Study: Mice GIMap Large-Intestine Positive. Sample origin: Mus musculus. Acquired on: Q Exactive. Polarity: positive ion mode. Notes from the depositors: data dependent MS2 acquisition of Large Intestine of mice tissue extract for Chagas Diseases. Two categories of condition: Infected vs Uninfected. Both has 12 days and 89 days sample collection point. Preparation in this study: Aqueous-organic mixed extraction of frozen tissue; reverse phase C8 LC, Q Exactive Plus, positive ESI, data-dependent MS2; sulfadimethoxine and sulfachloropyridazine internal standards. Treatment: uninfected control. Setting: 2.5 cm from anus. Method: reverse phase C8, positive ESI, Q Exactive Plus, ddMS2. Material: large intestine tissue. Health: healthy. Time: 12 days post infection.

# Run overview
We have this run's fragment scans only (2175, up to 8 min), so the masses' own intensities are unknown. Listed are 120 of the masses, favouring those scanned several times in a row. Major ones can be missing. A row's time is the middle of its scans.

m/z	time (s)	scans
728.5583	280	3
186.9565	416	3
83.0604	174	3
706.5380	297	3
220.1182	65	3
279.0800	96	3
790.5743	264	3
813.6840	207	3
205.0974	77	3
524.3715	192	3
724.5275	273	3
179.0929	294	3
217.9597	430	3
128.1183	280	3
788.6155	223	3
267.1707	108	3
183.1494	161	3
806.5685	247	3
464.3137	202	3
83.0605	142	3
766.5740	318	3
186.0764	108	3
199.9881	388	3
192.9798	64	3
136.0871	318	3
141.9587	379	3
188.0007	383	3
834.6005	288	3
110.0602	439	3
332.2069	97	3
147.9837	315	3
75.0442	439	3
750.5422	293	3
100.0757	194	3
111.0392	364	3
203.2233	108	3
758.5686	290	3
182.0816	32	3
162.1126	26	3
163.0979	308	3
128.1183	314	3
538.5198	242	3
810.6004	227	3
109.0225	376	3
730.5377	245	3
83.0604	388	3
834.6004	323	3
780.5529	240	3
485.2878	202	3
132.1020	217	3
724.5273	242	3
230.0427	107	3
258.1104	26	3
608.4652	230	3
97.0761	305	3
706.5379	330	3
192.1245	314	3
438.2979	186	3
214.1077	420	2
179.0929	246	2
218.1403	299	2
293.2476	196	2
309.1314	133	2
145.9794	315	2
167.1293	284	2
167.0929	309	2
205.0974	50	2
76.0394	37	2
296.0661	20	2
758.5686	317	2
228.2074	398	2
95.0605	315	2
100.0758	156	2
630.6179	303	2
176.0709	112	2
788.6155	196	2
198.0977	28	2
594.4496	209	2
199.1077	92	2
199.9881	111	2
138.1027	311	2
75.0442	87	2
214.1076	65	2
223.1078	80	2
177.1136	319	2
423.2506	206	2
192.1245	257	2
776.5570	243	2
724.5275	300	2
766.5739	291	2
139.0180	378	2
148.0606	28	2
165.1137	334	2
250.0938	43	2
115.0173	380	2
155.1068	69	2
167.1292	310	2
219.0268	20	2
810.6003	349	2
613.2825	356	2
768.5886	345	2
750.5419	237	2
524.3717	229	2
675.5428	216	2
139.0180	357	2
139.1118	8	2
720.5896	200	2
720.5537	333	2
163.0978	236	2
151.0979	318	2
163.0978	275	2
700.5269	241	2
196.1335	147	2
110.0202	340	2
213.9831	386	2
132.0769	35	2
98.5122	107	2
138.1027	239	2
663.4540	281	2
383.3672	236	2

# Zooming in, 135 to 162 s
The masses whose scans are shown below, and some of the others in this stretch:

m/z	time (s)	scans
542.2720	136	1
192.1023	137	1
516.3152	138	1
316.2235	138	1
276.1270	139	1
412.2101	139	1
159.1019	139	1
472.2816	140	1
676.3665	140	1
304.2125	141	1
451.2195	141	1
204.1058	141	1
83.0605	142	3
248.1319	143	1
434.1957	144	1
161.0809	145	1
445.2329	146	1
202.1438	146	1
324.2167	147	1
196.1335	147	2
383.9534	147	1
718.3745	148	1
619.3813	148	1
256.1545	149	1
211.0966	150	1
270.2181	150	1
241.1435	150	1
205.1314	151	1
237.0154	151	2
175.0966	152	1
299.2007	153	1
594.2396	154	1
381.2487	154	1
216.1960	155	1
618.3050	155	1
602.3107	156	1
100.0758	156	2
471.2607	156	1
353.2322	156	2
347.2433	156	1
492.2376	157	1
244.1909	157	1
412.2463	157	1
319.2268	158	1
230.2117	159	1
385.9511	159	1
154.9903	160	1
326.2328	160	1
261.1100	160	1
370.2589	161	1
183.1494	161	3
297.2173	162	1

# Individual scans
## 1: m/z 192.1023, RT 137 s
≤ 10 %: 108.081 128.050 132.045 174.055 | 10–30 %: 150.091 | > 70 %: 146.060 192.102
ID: Composition C11H14NO2+; not identified further. (p = 0.93).
Fragment ions: m/z 192.102 precursor; m/z 150.091 C9H12NO+ loss of C2H2O; m/z 146.060 C9H8NO+ loss of C2H6O

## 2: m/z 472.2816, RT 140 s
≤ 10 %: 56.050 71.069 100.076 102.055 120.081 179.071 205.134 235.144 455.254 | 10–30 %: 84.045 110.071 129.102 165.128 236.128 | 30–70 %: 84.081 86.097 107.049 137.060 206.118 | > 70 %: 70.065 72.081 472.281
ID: Ranked ion formulas (unconfirmed): C26H38N3O5+ 0.52. The first would be C26H37N3O5 as [M+H]+. If C26H38N3O5+: assigned product ions: 455.254 C26H35N2O5+, 236.128 C13H18NO3+, 235.144 C13H19N2O2+, 206.118 C12H16NO2+, 205.134 C12H17N2O+, 179.071 C10H11O3+, 165.128 C11H17O+, 137.060 C8H9O2+, 129.102 C6H13N2O+, 120.081 C8H10N+, 110.071 C5H8N3+, 107.049 C7H7O+, 102.055 C4H8NO2+, 100.076 C5H10NO+, 86.097 C5H12N+, 84.081 C5H10N+, 84.045 C4H6NO+, 72.081 C4H10N+, 70.065 C4H8N+, 56.050 C3H6N+. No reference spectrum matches.

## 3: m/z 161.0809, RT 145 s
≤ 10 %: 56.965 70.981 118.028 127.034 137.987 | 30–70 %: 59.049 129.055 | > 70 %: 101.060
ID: Likely formula C7H12O4 ([M+H]+, ion C7H13O4+). (p = 0.96).
Fragment ions: m/z 129.055 C6H9O3+ loss of CH4O; m/z 101.060 C5H9O2+ loss of C2H4O2; m/z 59.049 C3H7O+
Possible structures for C7H12O4 [M+H]+ (probability): Dimethyl glutarate, COC(=O)CCCC(=O)OC 0.37; Methyl hexanedioate, COC(=O)CCCCC(=O)O 0.04; dimethyl 2-methylbutanedioate, COC(=O)CC(C)C(=O)OC 0.03; none of these 0.56

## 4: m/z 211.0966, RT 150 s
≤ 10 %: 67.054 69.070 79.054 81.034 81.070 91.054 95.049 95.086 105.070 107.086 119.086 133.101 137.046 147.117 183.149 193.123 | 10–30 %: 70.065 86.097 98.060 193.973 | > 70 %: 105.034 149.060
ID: Small ions: 133.101 C10H13+, 119.086 C9H11+, 105.070 C8H9+, 95.086 C7H11+, 95.049 C6H7O+, 91.054 C7H7+, 81.070 C6H9+, 81.034 C5H5O+, 70.065 C4H8N+, 69.070 C5H9+, 67.054 C5H7+. Often a marker: 70.065 (proline immonium); isomers are possible. No confident formula. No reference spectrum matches.

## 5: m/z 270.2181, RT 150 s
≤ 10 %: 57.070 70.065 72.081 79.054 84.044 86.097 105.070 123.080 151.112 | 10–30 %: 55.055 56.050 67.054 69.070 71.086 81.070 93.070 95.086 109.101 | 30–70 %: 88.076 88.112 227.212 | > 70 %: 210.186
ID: Likely formula C14H27N3O2 ([M+H]+, ion C14H28N3O2+). (p = 0.78).
Fragment ions: m/z 227.212 C13H27N2O+ loss of HNCO; m/z 210.186 C13H24NO+ loss of CH4N2O; m/z 151.112 C10H15O+; m/z 123.080 C8H11O+; m/z 109.101 C8H13+; m/z 105.070 C8H9+; m/z 95.086 C7H11+; m/z 93.070 C7H9+; m/z 88.112 C5H14N+; m/z 88.076 C4H10NO+; m/z 86.097 C5H12N+; m/z 84.044 C4H6NO+; m/z 81.070 C6H9+; m/z 79.054 C6H7+; m/z 72.081 C4H10N+; m/z 71.086 C5H11+; m/z 70.065 C4H8N+; m/z 69.070 C5H9+; m/z 67.054 C5H7+; m/z 57.070 C4H9+; m/z 56.050 C3H6N+; m/z 55.055 C4H7+

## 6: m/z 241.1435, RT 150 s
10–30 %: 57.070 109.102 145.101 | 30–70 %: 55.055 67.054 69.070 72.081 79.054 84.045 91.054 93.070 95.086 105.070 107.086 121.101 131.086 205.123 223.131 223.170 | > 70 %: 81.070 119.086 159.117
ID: Losses from the precursor: 2 H2O to 205.123, C5H8O4 to 109.102, C6H10O4 to 95.086. Small ions: 121.101 C9H13+, 119.086 C9H11+, 109.102 C8H13+, 107.086 C8H11+, 105.070 C8H9+, 95.086 C7H11+, 93.070 C7H9+, 91.054 C7H7+, 81.070 C6H9+, 79.054 C6H7+, 72.081 C4H10N+, 69.070 C5H9+, 67.054 C5H7+, 57.070 C4H9+, 55.055 C4H7+. Often a marker: 91.054 (benzyl or tropylium); isomers are possible. No confident formula. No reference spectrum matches.

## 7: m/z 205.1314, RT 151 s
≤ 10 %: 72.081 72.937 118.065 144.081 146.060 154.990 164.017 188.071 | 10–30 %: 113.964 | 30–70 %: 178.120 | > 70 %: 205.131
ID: Ion formula probably C10H18N2NaO+. (p = 0.77).
Fragment ions: m/z 205.131 precursor; m/z 178.120 C9H17NNaO+ loss of HCN; m/z 118.065 C8H8N+

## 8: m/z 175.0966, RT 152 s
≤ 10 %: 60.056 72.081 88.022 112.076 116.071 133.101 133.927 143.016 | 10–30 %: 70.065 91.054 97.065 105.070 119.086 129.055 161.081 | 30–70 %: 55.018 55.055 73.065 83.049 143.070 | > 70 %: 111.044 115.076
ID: Losses from the precursor: CH4O to 143.070, C2H6O to 129.055, C2H4O2 to 115.076. Small ions: 161.081 C7H13O4+, 143.070 C7H11O3+, 129.055 C6H9O3+, 115.076 C6H11O2+, 97.065 C6H9O+, 83.049 C5H7O+, 73.065 C4H9O+, 72.081 C4H10N+, 70.065 C4H8N+, 55.055 C4H7+, 55.018 C3H3O+. No confident formula. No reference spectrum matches.

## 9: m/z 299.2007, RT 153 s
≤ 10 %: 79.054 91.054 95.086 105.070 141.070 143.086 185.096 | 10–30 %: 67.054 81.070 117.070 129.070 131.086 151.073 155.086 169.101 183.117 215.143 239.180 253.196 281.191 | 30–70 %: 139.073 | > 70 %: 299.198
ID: Losses from the precursor: H2O to 281.191, CH2O2 to 253.196, C2H4O2 to 239.180. Small ions: 169.101 C13H13+, 155.086 C12H11+, 143.086 C11H11+, 141.070 C11H9+, 131.086 C10H11+, 129.070 C10H9+, 117.070 C9H9+, 105.070 C8H9+, 95.086 C7H11+, 91.054 C7H7+, 81.070 C6H9+, 79.054 C6H7+, 67.054 C5H7+. Often a marker: 91.054 (benzyl or tropylium); isomers are possible. No confident formula. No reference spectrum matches.

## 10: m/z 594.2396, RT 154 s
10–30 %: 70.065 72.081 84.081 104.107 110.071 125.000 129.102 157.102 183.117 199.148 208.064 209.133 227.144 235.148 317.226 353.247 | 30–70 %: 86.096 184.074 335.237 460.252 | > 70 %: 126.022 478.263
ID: Small ions: 157.102 C12H13+, 129.102 C6H13N2O+, 110.071 C5H8N3+, 104.107 C5H14NO+, 86.096 C5H12N+, 84.081 C5H10N+, 72.081 C4H10N+, 70.065 C4H8N+. Often a marker: 104.107 (choline), 84.081 (lysine or pipecolate immonium), 70.065 (proline immonium); isomers are possible. No confident formula. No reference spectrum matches.

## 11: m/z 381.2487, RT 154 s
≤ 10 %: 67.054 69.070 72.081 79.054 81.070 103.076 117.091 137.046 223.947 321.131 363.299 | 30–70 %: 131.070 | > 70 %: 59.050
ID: Likely formula C18H36O8 ([M+H]+, ion C18H37O8+). (p = 0.94). Likely class: Organooxygen compounds.
Fragment ions: m/z 131.070 C6H11O3+; m/z 103.076 C5H11O2+; m/z 59.050 C3H7O+
Possible structures for C18H36O8 [M+H]+ (probability): CC(O)COC(C)COC(C)COC(C)COC(C)COC(C)C(=O)O (in silico) 0.18; CC(O)COC(C)COC(C)COC(C)C(=O)OC(C)COC(C)CO 0.05; CC(O)COC(C)COC(C)COC(C)COC(C)COCCC(=O)O 0.03; none of these 0.74

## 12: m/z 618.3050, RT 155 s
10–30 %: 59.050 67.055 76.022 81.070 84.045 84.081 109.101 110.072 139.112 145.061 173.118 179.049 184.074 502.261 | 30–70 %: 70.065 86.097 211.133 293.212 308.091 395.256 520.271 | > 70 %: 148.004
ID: Small ions: 173.118 C9H17O3+, 145.061 C5H9N2O3+, 139.112 C9H15O+, 110.072 C5H8N3+, 109.101 C8H13+, 86.097 C5H12N+, 84.081 C5H10N+, 84.045 C4H6NO+, 81.070 C6H9+, 70.065 C4H8N+, 67.055 C5H7+, 59.050 C3H7O+. Often a marker: 110.072 (histidine immonium), 84.081 (lysine or pipecolate immonium), 84.045 (glutamate or glutamine fragment); isomers are possible. No confident formula. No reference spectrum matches.

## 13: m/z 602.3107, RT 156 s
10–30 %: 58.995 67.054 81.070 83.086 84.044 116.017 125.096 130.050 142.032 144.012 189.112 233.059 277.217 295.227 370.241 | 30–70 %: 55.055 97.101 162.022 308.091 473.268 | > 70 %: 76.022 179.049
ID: Likely formula C28H47N3O9S ([M+H]+, ion C28H48N3O9S+). (p = 0.83). Likely class: Carboxylic acids and derivatives.
Fragment ions: m/z 473.268 C23H41N2O6S+; m/z 370.241 C20H36NO3S+; m/z 295.227 C18H31O3+; m/z 277.217 C18H29O2+; m/z 189.112 C9H17O4+; m/z 162.022 C5H8NO3S+; m/z 144.012 C5H6NO2S+; m/z 142.032 C6H8NOS+; m/z 130.050 C5H8NO3+; m/z 125.096 C8H13O+; m/z 116.017 C4H6NOS+; m/z 97.101 C7H13+; m/z 84.044 C4H6NO+; m/z 83.086 C6H11+; m/z 81.070 C6H9+; m/z 76.022 C2H6NS+; m/z 67.054 C5H7+; m/z 58.995 C2H3S+; m/z 55.055 C4H7+

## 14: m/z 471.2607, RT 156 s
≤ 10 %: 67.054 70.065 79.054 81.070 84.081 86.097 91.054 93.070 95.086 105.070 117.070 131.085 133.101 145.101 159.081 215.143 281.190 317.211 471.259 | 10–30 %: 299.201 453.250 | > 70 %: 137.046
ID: Losses from the precursor: H2O to 453.250. Ranked ion formulas (unconfirmed): C25H35N4O5+ 0.75. The first would be C25H34N4O5 as [M+H]+. If C25H35N4O5+: peaks explained: 453.250 C25H33N4O4+, 317.211 C20H29O3+, 299.201 C20H27O2+, 215.143 C15H19O+, 159.081 C11H11O+, 137.046 C5H5N4O+, 131.085 C10H11+, 105.070 C8H9+, 93.070 C7H9+, 91.054 C7H7+, 86.097 C5H12N+, 81.070 C6H9+, 79.054 C6H7+, 70.065 C4H8N+, 67.054 C5H7+. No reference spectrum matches.

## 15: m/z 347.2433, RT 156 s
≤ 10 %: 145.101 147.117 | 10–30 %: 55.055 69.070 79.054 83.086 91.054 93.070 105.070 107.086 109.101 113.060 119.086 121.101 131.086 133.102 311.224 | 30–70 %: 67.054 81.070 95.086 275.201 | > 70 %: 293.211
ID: Likely formula C18H34O6 ([M+H]+, ion C18H35O6+). (p = 0.97). Likely class: Fatty Acyls.
Fragment ions: m/z 293.211 C18H29O3+ loss of 3 H2O; m/z 275.201 C18H27O2+; m/z 147.117 C11H15+; m/z 145.101 C11H13+; m/z 133.102 C10H13+; m/z 131.086 C10H11+; m/z 121.101 C9H13+; m/z 119.086 C9H11+; m/z 113.060 C6H9O2+; m/z 109.101 C8H13+; m/z 107.086 C8H11+; m/z 105.070 C8H9+; m/z 95.086 C7H11+; m/z 93.070 C7H9+; m/z 91.054 C7H7+; m/z 83.086 C6H11+; m/z 81.070 C6H9+; m/z 79.054 C6H7+; m/z 69.070 C5H9+; m/z 67.054 C5H7+; m/z 55.055 C4H7+

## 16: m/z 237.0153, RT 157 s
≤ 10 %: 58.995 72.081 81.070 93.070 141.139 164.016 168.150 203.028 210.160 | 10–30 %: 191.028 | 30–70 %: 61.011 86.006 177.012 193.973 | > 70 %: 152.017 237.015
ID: Tentatively 2-(4,5-dihydro-1,3-thiazol-2-yl)-1,3-benzothiazol-6-ol, Oc1ccc2nc(C3=NCCS3)sc2c1 (C10H8N2OS2, [M+H]+). (p = 0.51). Likely class: Benzothiazoles.
Fragment ions: m/z 237.015 precursor; m/z 191.028 C9H7N2OS+ loss of CH2S; m/z 177.012 C8H5N2OS+ loss of C2H4S; m/z 164.016 C8H6NOS+ loss of C2H3NS; m/z 152.017 C7H6NOS+ loss of C3H3NS; m/z 86.006 C3H4NS+; m/z 61.011 C2H5S+; m/z 58.995 C2H3S+
Possible structures for C10H8N2OS2 [M+H]+ (probability): 2-(4,5-dihydro-1,3-thiazol-2-yl)-1,3-benzothiazol-6-ol, Oc1ccc2nc(C3=NCCS3)sc2c1 0.51; 2-(4,5-dihydro-1,3-thiazol-2-yl)-1,2-benzothiazol-3-one, O=c1c2ccccc2sn1C1=NCCS1 0.04; 2-(4,5-dihydro-1,3-thiazol-2-yl)-1,3-benzothiazol-4-ol, Oc1cccc2sc(C3=NCCS3)nc12 0.04; none of these 0.41

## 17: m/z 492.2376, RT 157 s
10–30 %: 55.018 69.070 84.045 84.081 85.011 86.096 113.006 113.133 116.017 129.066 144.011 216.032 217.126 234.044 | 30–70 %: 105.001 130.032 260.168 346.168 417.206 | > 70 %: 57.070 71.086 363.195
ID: Likely formula C21H37N3O8S ([M+H]+, ion C21H38N3O8S+). (p = 0.95). Likely class: Carboxylic acids and derivatives.
Fragment ions: m/z 417.206 C19H33N2O6S+ loss of C2H5NO2; m/z 363.195 C16H31N2O5S+; m/z 346.168 C16H28NO5S+; m/z 260.168 C13H26NO2S+; m/z 234.044 C8H12NO5S+; m/z 217.126 C11H21O2S+; m/z 216.032 C8H10NO4S+; m/z 144.011 C5H6NO2S+; m/z 130.032 C5H8NOS+; m/z 129.066 C5H9N2O2+; m/z 116.017 C4H6NOS+; m/z 113.133 C8H17+; m/z 113.006 C5H5OS+; m/z 105.001 C3H5O2S+; m/z 86.096 C5H12N+; m/z 85.011 C4H5S+; m/z 84.081 C5H10N+; m/z 84.045 C4H6NO+; m/z 71.086 C5H11+; m/z 69.070 C5H9+; m/z 57.070 C4H9+; m/z 55.018 C3H3O+
Possible structures for C21H37N3O8S [M+H]+ (probability): CCCCC(CC)COC(=O)CCSCC(NC(=O)CCC(N)C(=O)O)C(=O)NCC(=O)O (in silico) 0.13; CCCCCCCCOC(=O)CCSCC(NC(=O)CCC(N)C(=O)O)C(=O)NCC(=O)O (in silico) 0.04; none of these 0.83

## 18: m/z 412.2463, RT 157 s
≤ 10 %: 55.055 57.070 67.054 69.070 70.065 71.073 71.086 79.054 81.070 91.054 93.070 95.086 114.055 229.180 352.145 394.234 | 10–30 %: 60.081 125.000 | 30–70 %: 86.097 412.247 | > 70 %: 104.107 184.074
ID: lysophosphatidylcholine; LPC 10:0; C18H38NO7P; [M+H]+.
Fragment ions: m/z 412.247 precursor; m/z 229.180 C13H25O3+; m/z 184.074 C5H15NO4P+; m/z 125.000 C2H6O4P+; m/z 104.107 C5H14NO+; m/z 95.086 C7H11+; m/z 86.097 C5H12N+; m/z 81.070 C6H9+; m/z 70.065 C4H8N+; m/z 67.054 C5H7+; m/z 60.081 C3H10N+

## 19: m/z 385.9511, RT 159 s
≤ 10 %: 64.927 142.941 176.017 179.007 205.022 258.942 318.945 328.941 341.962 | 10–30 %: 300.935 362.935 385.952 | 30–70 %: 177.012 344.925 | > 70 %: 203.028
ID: Ranked ion formulas (unconfirmed): C8H9N3O9PS2+ 0.10. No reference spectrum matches.

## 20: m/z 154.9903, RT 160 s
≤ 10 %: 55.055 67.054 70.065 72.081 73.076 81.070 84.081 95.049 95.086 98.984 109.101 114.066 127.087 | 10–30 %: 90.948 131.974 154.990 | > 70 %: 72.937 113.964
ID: Reads as inorganic or metal-containing ion. (p = 0.80)

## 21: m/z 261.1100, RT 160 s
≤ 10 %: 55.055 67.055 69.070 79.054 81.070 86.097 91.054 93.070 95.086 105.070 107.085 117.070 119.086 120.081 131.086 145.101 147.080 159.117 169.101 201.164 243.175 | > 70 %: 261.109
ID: Small ions: 159.117 C12H15+, 145.101 C11H13+, 131.086 C10H11+, 120.081 C8H10N+, 119.086 C9H11+, 117.070 C9H9+, 107.085 C8H11+, 105.070 C8H9+, 95.086 C7H11+, 93.070 C7H9+, 91.054 C7H7+, 86.097 C5H12N+, 81.070 C6H9+, 79.054 C6H7+, 69.070 C5H9+, 67.055 C5H7+, 55.055 C4H7+. Often a marker: 120.081 (phenylalanine immonium), 91.054 (benzyl or tropylium), 86.097 (leucine or isoleucine immonium); isomers are possible. No confident formula. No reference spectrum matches.

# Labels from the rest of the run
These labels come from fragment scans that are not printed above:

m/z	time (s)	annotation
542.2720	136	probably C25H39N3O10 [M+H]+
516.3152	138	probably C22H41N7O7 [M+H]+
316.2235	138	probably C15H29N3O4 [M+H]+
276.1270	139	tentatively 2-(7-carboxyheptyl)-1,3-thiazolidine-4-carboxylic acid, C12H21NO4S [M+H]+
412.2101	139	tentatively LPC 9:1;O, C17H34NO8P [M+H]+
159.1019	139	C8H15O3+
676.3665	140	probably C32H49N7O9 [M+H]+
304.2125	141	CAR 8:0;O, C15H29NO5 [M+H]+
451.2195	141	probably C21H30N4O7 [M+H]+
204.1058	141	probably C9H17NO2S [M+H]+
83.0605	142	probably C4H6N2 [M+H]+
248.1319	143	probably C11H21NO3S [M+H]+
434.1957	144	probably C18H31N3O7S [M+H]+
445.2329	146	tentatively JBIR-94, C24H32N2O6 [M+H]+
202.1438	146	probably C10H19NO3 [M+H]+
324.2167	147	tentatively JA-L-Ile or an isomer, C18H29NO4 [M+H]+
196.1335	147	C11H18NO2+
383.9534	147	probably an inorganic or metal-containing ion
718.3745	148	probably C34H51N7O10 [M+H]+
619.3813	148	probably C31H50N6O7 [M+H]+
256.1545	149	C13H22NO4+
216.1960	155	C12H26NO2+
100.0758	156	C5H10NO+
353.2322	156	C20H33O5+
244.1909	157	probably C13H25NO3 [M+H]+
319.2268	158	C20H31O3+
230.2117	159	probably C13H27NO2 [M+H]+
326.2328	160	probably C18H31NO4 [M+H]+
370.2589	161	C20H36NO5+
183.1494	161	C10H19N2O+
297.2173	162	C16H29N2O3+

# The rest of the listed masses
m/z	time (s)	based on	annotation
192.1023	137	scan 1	C11H14NO2+
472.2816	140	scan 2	unknown
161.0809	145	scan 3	probably C7H12O4 [M+H]+
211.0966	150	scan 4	unknown
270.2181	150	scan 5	probably C14H27N3O2 [M+H]+
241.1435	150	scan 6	unknown
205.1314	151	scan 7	tentatively C10H18N2NaO+
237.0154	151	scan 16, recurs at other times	tentatively 2-(4,5-dihydro-1,3-thiazol-2-yl)-1,3-benzothiazol-6-ol, C10H8N2OS2 [M+H]+ (perhaps background, or a peak's tail)
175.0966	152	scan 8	unknown
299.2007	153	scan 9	unknown
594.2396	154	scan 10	unknown
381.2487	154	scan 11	probably C18H36O8 [M+H]+
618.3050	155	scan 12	unknown
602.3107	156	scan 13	probably C28H47N3O9S [M+H]+
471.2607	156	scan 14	unknown
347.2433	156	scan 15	probably C18H34O6 [M+H]+
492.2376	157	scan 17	probably C21H37N3O8S [M+H]+
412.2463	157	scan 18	LPC 10:0, C18H38NO7P [M+H]+
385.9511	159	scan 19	unknown
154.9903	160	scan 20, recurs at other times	probably an inorganic or metal-containing ion (perhaps background, or a peak's tail)
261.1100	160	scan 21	unknown